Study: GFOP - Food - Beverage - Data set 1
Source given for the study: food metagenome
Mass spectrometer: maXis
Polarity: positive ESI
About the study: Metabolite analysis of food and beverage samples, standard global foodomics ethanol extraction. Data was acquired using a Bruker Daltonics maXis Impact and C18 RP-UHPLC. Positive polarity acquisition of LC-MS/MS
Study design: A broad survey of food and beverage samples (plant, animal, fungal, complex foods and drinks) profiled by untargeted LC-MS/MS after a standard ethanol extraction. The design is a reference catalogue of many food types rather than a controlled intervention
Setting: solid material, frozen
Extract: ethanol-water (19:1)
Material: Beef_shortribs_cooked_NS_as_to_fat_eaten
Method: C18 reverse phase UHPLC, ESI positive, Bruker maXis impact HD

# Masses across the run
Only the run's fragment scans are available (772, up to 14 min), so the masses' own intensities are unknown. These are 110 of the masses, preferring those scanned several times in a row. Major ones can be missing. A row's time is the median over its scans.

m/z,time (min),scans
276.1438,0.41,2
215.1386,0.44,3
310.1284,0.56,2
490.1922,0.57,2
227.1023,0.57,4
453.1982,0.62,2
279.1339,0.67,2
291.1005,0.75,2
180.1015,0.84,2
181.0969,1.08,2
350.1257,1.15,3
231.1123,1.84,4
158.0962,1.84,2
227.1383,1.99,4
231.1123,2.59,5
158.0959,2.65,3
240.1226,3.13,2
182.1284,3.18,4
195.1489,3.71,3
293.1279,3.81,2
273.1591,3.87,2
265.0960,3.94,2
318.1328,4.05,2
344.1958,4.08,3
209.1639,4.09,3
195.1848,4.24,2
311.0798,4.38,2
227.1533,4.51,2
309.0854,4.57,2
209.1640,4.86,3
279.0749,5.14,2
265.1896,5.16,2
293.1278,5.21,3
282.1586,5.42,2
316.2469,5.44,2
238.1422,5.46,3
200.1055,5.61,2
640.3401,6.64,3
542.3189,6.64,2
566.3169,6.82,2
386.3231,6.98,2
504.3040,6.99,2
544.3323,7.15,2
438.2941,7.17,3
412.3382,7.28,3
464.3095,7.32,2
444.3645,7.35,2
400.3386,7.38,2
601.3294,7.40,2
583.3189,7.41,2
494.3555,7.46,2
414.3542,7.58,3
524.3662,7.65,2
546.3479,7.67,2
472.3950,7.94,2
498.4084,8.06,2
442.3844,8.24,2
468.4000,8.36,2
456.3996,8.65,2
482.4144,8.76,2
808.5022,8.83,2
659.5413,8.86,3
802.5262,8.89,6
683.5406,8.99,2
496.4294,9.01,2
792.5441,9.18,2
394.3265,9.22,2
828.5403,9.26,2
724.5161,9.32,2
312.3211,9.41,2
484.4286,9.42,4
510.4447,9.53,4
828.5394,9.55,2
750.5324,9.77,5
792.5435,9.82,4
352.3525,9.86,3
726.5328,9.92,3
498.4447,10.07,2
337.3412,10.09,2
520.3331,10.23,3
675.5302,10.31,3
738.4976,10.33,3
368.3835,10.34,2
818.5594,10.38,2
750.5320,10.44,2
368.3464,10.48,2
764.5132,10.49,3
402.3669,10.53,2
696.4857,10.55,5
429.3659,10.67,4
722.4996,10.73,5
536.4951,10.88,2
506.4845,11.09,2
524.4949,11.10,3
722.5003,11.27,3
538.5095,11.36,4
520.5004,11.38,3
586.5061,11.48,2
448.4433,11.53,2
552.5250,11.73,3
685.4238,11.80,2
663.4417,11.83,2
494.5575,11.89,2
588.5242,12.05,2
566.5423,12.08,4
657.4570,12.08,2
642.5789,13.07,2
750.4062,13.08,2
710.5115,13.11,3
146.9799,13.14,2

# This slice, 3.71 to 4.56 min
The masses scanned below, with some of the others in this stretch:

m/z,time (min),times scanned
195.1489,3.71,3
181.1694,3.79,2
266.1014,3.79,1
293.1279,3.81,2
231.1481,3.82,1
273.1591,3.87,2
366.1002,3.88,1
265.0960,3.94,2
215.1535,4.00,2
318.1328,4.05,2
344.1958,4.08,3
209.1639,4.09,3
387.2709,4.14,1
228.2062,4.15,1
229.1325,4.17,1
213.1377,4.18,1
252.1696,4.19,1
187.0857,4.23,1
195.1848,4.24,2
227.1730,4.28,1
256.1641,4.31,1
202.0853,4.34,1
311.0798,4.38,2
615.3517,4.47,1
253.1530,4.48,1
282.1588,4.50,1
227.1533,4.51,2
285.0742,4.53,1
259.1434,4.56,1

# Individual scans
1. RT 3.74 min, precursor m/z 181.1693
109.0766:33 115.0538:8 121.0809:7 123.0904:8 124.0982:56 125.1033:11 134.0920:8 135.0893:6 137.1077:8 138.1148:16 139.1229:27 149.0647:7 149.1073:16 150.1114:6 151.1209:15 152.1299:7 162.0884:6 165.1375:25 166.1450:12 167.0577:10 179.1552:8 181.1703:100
Best ion formula, uncertain: C11H21N2+. This spectrum alone may not be enough to confirm it. Confidence 0.66.
Possible structures for C11H20N2 [M+H]+ (probability): 2,5-bis(2-methylpropyl)-1H-imidazole, CC(C)Cc1cnc(CC(C)C)[nH]1, p=5%; 2,5-dibutyl-1H-imidazole, CCCCc1cnc(CCCC)[nH]1, p=5%; not listed, p=90%
Peak formulas, by exact mass: 109.0766: C6H9N2+ (loss of C5H12); 123.0904: C7H11N2+ (loss of C4H10); 137.1077: C8H13N2+ (loss of C3H8); 139.1229: C8H15N2+ (loss of C3H6); 151.1209: C9H15N2+ (loss of C2H6); 165.1375: C10H17N2+ (loss of CH4); 181.1703: C11H21N2+ (precursor)

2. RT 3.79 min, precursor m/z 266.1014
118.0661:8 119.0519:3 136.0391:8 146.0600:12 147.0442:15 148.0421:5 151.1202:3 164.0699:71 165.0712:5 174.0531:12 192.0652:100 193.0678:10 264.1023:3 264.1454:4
Composition C13H16NO5+; not identified further. Confidence 0.95.
Peak formulas, by exact mass: 118.0661: C8H8N+; 136.0391: C7H6NO2+; 146.0600: C9H8NO+; 147.0442: C9H7O2+; 164.0699: C9H10NO2+; 174.0531: C10H8NO2+ (loss of C3H8O3); 192.0652: C10H10NO3+ (loss of C3H6O2)

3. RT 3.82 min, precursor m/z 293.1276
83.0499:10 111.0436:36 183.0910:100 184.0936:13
Best ion formula, uncertain: C18H17N2O2+. Confidence 0.86.
Peak formulas, by exact mass: 83.0499: C5H7O+; 111.0436: C6H7O2+; 183.0910: C12H11N2+

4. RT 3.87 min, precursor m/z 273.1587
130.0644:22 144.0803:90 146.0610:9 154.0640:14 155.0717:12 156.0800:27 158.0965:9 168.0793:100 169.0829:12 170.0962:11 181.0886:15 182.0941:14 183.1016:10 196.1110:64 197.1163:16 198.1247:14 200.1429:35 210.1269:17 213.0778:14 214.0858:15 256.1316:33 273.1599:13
C16H21N2O2+; most likely C16H20N2O2 as [M+H]+. No structure assigned. Confidence 0.99.
Possible structures for C16H20N2O2 [M+H]+ (probability): CC(C)CC1NC(C(=O)O)Cc2c1[nH]c1ccccc21, p=25%; CCCCC1NC(C(=O)O)Cc2c1[nH]c1ccccc21, p=6%; CC(C)=CCc1[nH]c2ccccc2c1CC(N)C(=O)O, p=4%; not listed, p=65%
Peak formulas, by exact mass: 130.0644: C9H8N+; 144.0803: C10H10N+; 146.0610: C9H8NO+; 154.0640: C11H8N+; 156.0800: C11H10N+; 158.0965: C11H12N+; 168.0793: C12H10N+; 170.0962: C12H12N+; 182.0941: C13H12N+ (loss of C3H9NO2); 196.1110: C14H14N+ (loss of C2H7NO2); 198.1247: C14H16N+ (loss of C2H5NO2); 200.1429: C14H18N+ (loss of C2H3NO2); 210.1269: C15H16N+ (loss of CH5NO2); 214.0858: C13H12NO2+ (loss of C3H9N); 256.1316: C16H18NO2+ (loss of NH3); 273.1599: C16H21N2O2+ (precursor)

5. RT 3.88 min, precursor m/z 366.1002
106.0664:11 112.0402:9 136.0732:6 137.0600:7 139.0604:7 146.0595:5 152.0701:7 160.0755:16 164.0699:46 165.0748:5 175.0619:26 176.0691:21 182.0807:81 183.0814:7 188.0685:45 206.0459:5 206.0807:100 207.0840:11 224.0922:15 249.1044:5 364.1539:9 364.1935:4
Candidate ion formulas, none certain: C13H20NO11+ 0.52. If C13H20NO11+: fragment formulas: 224.0922 C11H14NO4+, 206.0807 C11H12NO3+, 206.0459 C10H8NO4+, 188.0685 C11H10NO2+, 182.0807 C9H12NO3+, 176.0691 C10H10NO2+, 164.0699 C9H10NO2+, 160.0755 C10H10NO+, 152.0701 C8H10NO2+, 146.0595 C9H8NO+, 139.0604 C4H11O5+, 137.0600 C8H9O2+, 136.0732 C8H10NO+, 112.0402 C5H6NO2+, 106.0664 C7H8N+.

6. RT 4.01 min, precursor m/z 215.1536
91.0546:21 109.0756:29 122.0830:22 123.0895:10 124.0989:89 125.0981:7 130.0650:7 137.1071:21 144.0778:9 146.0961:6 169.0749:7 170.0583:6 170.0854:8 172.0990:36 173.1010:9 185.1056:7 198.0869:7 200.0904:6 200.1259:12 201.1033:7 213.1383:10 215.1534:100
Best ion formula, uncertain: C14H19N2+. Confidence 0.59.
Peak formulas, by exact mass: 91.0546: C7H7+; 109.0756: C6H9N2+; 123.0895: C7H11N2+ (loss of C7H8); 130.0650: C9H8N+ (loss of C5H11N); 137.1071: C8H13N2+ (loss of C6H6); 146.0961: C10H12N+ (loss of C4H7N); 185.1056: C12H13N2+ (loss of C2H6); 215.1534: C14H19N2+ (precursor)

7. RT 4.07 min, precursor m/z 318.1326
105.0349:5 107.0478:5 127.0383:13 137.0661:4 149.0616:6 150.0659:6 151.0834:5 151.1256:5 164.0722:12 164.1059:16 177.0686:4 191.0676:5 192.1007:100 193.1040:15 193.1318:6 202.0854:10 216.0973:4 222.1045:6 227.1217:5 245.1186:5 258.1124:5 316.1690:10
C17H20NO5+; most likely C17H19NO5 as [M+H]+. No structure assigned. A better scan would help confirm this. Confidence 0.91.
Peak formulas, by exact mass: 105.0349: C7H5O+; 107.0478: C7H7O+; 127.0383: C6H7O3+; 164.1059: C10H14NO+; 177.0686: C14H9+; 191.0676: C11H11O3+; 192.1007: C11H14NO2+; 202.0854: C12H12NO2+; 245.1186: C15H17O3+ (loss of C2H3NO2); 258.1124: C15H16NO3+ (loss of C2H4O2)

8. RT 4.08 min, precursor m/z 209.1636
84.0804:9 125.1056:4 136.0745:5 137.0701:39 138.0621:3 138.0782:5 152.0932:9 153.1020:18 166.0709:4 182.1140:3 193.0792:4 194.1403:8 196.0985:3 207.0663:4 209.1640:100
Best ion formula, uncertain: C12H21N2O+. Confidence 0.70.
Possible structures for C12H20N2O [M+H]+ (probability): 5-sec-Butyl-2-isopropyl-3-methoxypyrazine, CCC(C)c1cnc(C(C)C)c(OC)n1, p=16%; 3,6-Di-sec-butyl-2(1H)-pyrazinone, CCC(C)c1cnc(C(C)CC)c(=O)[nH]1, p=4%; 5-Isobutyl-2-isopropyl-3-methoxypyrazine, COc1nc(CC(C)C)cnc1C(C)C, p=4%; not listed, p=76%
Peak formulas, by exact mass: 84.0804: C5H10N+; 125.1056: C7H13N2+ (loss of C5H8O); 136.0745: C8H10NO+ (loss of C4H11N); 137.0701: C7H9N2O+ (loss of C5H12); 153.1020: C8H13N2O+ (loss of C4H8); 209.1640: C12H21N2O+ (precursor)

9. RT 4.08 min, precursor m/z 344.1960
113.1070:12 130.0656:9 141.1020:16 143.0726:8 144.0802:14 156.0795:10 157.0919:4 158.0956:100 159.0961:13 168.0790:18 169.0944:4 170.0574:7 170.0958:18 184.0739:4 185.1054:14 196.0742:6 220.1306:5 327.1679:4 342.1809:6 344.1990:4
C19H26N3O3+; most likely C19H25N3O3 as [M+H]+. No structure assigned. Confidence 0.94.
Peak formulas, by exact mass: 113.1070: C6H13N2+; 130.0656: C9H8N+; 141.1020: C7H13N2O+; 144.0802: C10H10N+; 156.0795: C11H10N+; 158.0956: C11H12N+; 168.0790: C12H10N+; 170.0574: C11H8NO+; 170.0958: C12H12N+; 185.1054: C12H13N2+; 196.0742: C13H10NO+; 220.1306: C13H18NO2+; 344.1990: C19H26N3O3+ (precursor)

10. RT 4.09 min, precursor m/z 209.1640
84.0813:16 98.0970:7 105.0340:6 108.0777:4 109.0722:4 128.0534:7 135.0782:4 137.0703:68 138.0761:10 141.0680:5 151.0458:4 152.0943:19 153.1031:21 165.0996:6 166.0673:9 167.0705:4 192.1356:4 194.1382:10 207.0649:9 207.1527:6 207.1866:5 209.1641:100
C12H21N2O+; most likely C12H20N2O as [M+H]+. No structure assigned. Confidence 0.77.
Possible structures for C12H20N2O [M+H]+ (probability): 5-sec-Butyl-2-isopropyl-3-methoxypyrazine, CCC(C)c1cnc(C(C)C)c(OC)n1, p=10%; 5-Isobutyl-2-isopropyl-3-methoxypyrazine, COc1nc(CC(C)C)cnc1C(C)C, p=9%; 3,6-Di-sec-butyl-2(1H)-pyrazinone, CCC(C)c1cnc(C(C)CC)c(=O)[nH]1, p=6%; not listed, p=75%
Peak formulas, by exact mass: 84.0813: C5H10N+; 98.0970: C6H12N+; 105.0340: C7H5O+; 135.0782: C9H11O+ (loss of C3H10N2); 137.0703: C7H9N2O+ (loss of C5H12); 153.1031: C8H13N2O+ (loss of C4H8); 165.0996: C9H13N2O+ (loss of C3H8); 192.1356: C12H18NO+ (loss of NH3); 209.1641: C12H21N2O+ (precursor)

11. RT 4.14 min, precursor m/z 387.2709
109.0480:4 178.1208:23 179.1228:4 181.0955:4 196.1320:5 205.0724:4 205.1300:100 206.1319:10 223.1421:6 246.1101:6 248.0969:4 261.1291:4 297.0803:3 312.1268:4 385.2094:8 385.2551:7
Composition C20H36N4NaO2+; not identified further. Confidence 0.98.
Peak formulas, by exact mass: 205.1300: C10H18N2NaO+; 261.1291: C11H18N4NaO2+

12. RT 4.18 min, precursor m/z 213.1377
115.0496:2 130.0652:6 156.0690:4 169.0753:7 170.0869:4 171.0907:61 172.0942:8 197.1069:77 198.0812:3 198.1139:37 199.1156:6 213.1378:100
C14H17N2+; most likely C14H16N2 as [M+H]+. No structure assigned. Confidence 0.96.
Peak formulas, by exact mass: 130.0652: C9H8N+ (loss of C5H9N); 169.0753: C11H9N2+ (loss of C3H8); 171.0907: C11H11N2+ (loss of C3H6); 197.1069: C13H13N2+ (loss of CH4); 213.1378: C14H17N2+ (precursor)

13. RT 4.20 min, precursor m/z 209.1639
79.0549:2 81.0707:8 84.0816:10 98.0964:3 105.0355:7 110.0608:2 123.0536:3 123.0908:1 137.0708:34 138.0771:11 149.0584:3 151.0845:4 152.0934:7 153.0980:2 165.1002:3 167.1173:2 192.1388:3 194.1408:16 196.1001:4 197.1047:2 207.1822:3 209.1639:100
C12H21N2O+; most likely C12H20N2O as [M+H]+. No structure assigned. Confidence 0.93.
Peak formulas, by exact mass: 79.0549: C6H7+; 81.0707: C6H9+; 84.0816: C5H10N+; 98.0964: C6H12N+; 110.0608: C6H8NO+ (loss of C6H13N); 123.0536: C6H7N2O+ (loss of C6H14); 123.0908: C7H11N2+ (loss of C5H10O); 137.0708: C7H9N2O+ (loss of C5H12); 151.0845: C8H11N2O+ (loss of C4H10); 165.1002: C9H13N2O+ (loss of C3H8); 167.1173: C9H15N2O+ (loss of C3H6); 192.1388: C12H18NO+ (loss of NH3); 209.1639: C12H21N2O+ (precursor)

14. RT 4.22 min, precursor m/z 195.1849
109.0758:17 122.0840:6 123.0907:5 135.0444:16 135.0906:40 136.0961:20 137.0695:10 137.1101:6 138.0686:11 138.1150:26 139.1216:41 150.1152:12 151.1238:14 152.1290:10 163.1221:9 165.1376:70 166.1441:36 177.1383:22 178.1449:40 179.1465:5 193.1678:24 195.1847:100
Composition C12H23N2+; not identified further. A better scan would help confirm this. Confidence 0.96.
Peak formulas, by exact mass: 109.0758: C6H9N2+ (loss of C6H14); 123.0907: C7H11N2+ (loss of C5H12); 139.1216: C8H15N2+ (loss of C4H8); 151.1238: C9H15N2+ (loss of C3H8); 165.1376: C10H17N2+ (loss of C2H6); 195.1847: C12H23N2+ (precursor)

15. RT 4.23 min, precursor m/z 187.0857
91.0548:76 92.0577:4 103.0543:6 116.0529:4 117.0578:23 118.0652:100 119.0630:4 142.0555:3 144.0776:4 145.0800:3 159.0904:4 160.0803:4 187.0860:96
C11H11N2O+; most likely C11H10N2O as [M+H]+. No structure assigned. Confidence 0.90.
Possible structures for C11H10N2O [M+H]+ (probability): 4-benzylidene-2-methyl-1H-imidazol-5-one, CC1=NC(=Cc2ccccc2)C(=O)N1, p=28%; not listed, p=72%
Peak formulas, by exact mass: 91.0548: C7H7+ (loss of C4H4N2O); 103.0543: C8H7+ (loss of C3H4N2O); 118.0652: C8H8N+ (loss of C3H3NO); 159.0904: C10H11N2+ (loss of CO); 187.0860: C11H11N2O+ (precursor)

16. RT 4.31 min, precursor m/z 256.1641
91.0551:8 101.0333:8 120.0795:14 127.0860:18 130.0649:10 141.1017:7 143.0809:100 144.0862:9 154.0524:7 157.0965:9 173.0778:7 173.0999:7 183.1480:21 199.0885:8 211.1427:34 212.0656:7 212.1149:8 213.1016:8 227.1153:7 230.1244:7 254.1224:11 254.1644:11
Losses from the precursor: CH3NO to 211.1427. Candidate ion formulas, none certain: C12H22N3O3+ 0.20.

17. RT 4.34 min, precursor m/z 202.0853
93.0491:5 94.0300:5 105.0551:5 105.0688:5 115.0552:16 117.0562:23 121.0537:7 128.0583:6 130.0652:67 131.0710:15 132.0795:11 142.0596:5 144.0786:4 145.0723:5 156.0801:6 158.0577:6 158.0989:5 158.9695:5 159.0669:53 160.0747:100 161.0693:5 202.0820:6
Composition C12H12NO2+; not identified further. Confidence 0.99.
Peak formulas, by exact mass: 94.0300: C5H4NO+; 105.0688: C8H9+ (loss of C4H3NO2); 115.0552: C9H7+ (loss of C3H5NO2); 130.0652: C9H8N+ (loss of C3H4O2); 132.0795: C9H10N+ (loss of C3H2O2); 144.0786: C10H10N+ (loss of C2H2O2); 156.0801: C11H10N+ (loss of CH2O2); 158.0577: C10H8NO+ (loss of C2H4O); 160.0747: C10H10NO+ (loss of C2H2O)

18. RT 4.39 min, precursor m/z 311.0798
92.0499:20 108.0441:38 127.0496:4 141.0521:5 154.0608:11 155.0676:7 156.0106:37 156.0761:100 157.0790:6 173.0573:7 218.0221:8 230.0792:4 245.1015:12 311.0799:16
Likely Sulfadimethoxine, COc1cc(NS(=O)(=O)c2ccc(N)cc2)nc(OC)n1 (C12H14N4O4S, [M+H]+). Confidence 0.79.
Possible structures for C12H14N4O4S [M+H]+ (probability): Sulfadimethoxine, COc1cc(NS(=O)(=O)c2ccc(N)cc2)nc(OC)n1, p=79%; sulphamoprine, COc1cc(OC)nc(NS(=O)(=O)c2ccc(N)cc2)n1, p=9%; Sulfadoxine, COc1ncnc(NS(=O)(=O)c2ccc(N)cc2)c1OC, p=5%; not listed, p=7%
Peak formulas, by exact mass: 92.0499: C6H6N+; 108.0441: C6H6NO+; 154.0608: C6H8N3O2+; 156.0106: C6H6NO2S+; 156.0761: C6H10N3O2+; 218.0221: C6H8N3O4S+ (loss of C6H7N); 245.1015: C12H13N4O2+ (loss of H2O2S); 311.0799: C12H15N4O4S+ (precursor)

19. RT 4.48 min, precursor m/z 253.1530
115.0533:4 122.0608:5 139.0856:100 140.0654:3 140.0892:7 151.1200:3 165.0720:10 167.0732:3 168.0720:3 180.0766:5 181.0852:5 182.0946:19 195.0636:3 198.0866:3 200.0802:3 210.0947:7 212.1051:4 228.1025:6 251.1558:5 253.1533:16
Candidate ion formulas, none certain: C13H21N2O3+ 0.21.

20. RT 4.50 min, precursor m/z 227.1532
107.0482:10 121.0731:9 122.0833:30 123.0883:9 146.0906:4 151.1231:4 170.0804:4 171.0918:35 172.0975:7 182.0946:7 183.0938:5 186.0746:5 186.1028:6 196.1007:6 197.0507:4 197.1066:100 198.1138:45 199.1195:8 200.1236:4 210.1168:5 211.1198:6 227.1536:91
C15H19N2+; most likely C15H18N2 as [M+H]+. No structure assigned. Confidence 0.83.
Peak formulas, by exact mass: 151.1231: C9H15N2+ (loss of C6H4); 171.0918: C11H11N2+ (loss of C4H8); 182.0946: C13H12N+ (loss of C2H7N); 197.1066: C13H13N2+ (loss of C2H6); 211.1198: C14H15N2+ (loss of CH4); 227.1536: C15H19N2+ (precursor)

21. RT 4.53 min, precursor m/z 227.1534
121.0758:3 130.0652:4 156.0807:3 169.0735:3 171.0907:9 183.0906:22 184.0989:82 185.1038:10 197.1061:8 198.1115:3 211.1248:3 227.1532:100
C15H19N2+; most likely C15H18N2 as [M+H]+. No structure assigned. Confidence 0.96.
Possible structures for C15H18N2 [M+H]+ (probability): N-Isopropyl-N-phenyl-p-phenylenediamine, CC(C)Nc1ccc(Nc2ccccc2)cc1, p=23%; CCCCC1=NCCc2c1[nH]c1ccccc21, p=10%; 2-(5-butyl-2-pyridinyl)-5-methylpyridine, CCCCc1ccc(-c2ccc(C)cn2)nc1, p=4%; not listed, p=63%
Peak formulas, by exact mass: 121.0758: C7H9N2+; 130.0652: C9H8N+ (loss of C6H11N); 171.0907: C11H11N2+ (loss of C4H8); 183.0906: C12H11N2+ (loss of C3H8); 197.1061: C13H13N2+ (loss of C2H6); 227.1532: C15H19N2+ (precursor)

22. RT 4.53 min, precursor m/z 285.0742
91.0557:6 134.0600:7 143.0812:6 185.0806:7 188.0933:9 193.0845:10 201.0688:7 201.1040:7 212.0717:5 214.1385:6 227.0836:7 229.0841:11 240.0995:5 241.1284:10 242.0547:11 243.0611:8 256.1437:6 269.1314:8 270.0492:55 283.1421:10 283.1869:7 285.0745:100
Best ion formula, uncertain: C16H13O5+.

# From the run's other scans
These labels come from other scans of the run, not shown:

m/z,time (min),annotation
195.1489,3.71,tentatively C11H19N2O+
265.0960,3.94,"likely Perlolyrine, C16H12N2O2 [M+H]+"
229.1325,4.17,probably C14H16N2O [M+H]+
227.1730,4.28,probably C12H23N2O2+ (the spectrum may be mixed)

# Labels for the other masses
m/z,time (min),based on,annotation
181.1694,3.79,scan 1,tentatively C11H21N2+
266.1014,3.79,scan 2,C13H16NO5+
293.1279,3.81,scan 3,tentatively C18H17N2O2+
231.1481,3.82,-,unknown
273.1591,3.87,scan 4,probably C16H20N2O2 [M+H]+
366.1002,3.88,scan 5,unknown
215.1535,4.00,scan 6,tentatively C14H19N2+
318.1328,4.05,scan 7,probably C17H19NO5 [M+H]+
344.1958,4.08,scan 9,probably C19H25N3O3 [M+H]+
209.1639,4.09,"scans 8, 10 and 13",probably C12H20N2O [M+H]+
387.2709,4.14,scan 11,C20H36N4NaO2+
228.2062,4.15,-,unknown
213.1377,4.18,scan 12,probably C14H16N2 [M+H]+
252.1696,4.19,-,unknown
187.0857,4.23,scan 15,probably C11H10N2O [M+H]+
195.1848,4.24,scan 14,probably C12H23N2+
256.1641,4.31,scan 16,unknown
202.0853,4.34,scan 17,C12H12NO2+
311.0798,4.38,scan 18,"likely Sulfadimethoxine, C12H14N4O4S [M+H]+, often an added standard"
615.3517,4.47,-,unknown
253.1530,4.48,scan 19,unknown
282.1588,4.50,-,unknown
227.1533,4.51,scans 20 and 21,probably C15H18N2 [M+H]+
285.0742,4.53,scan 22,tentatively C16H13O5+
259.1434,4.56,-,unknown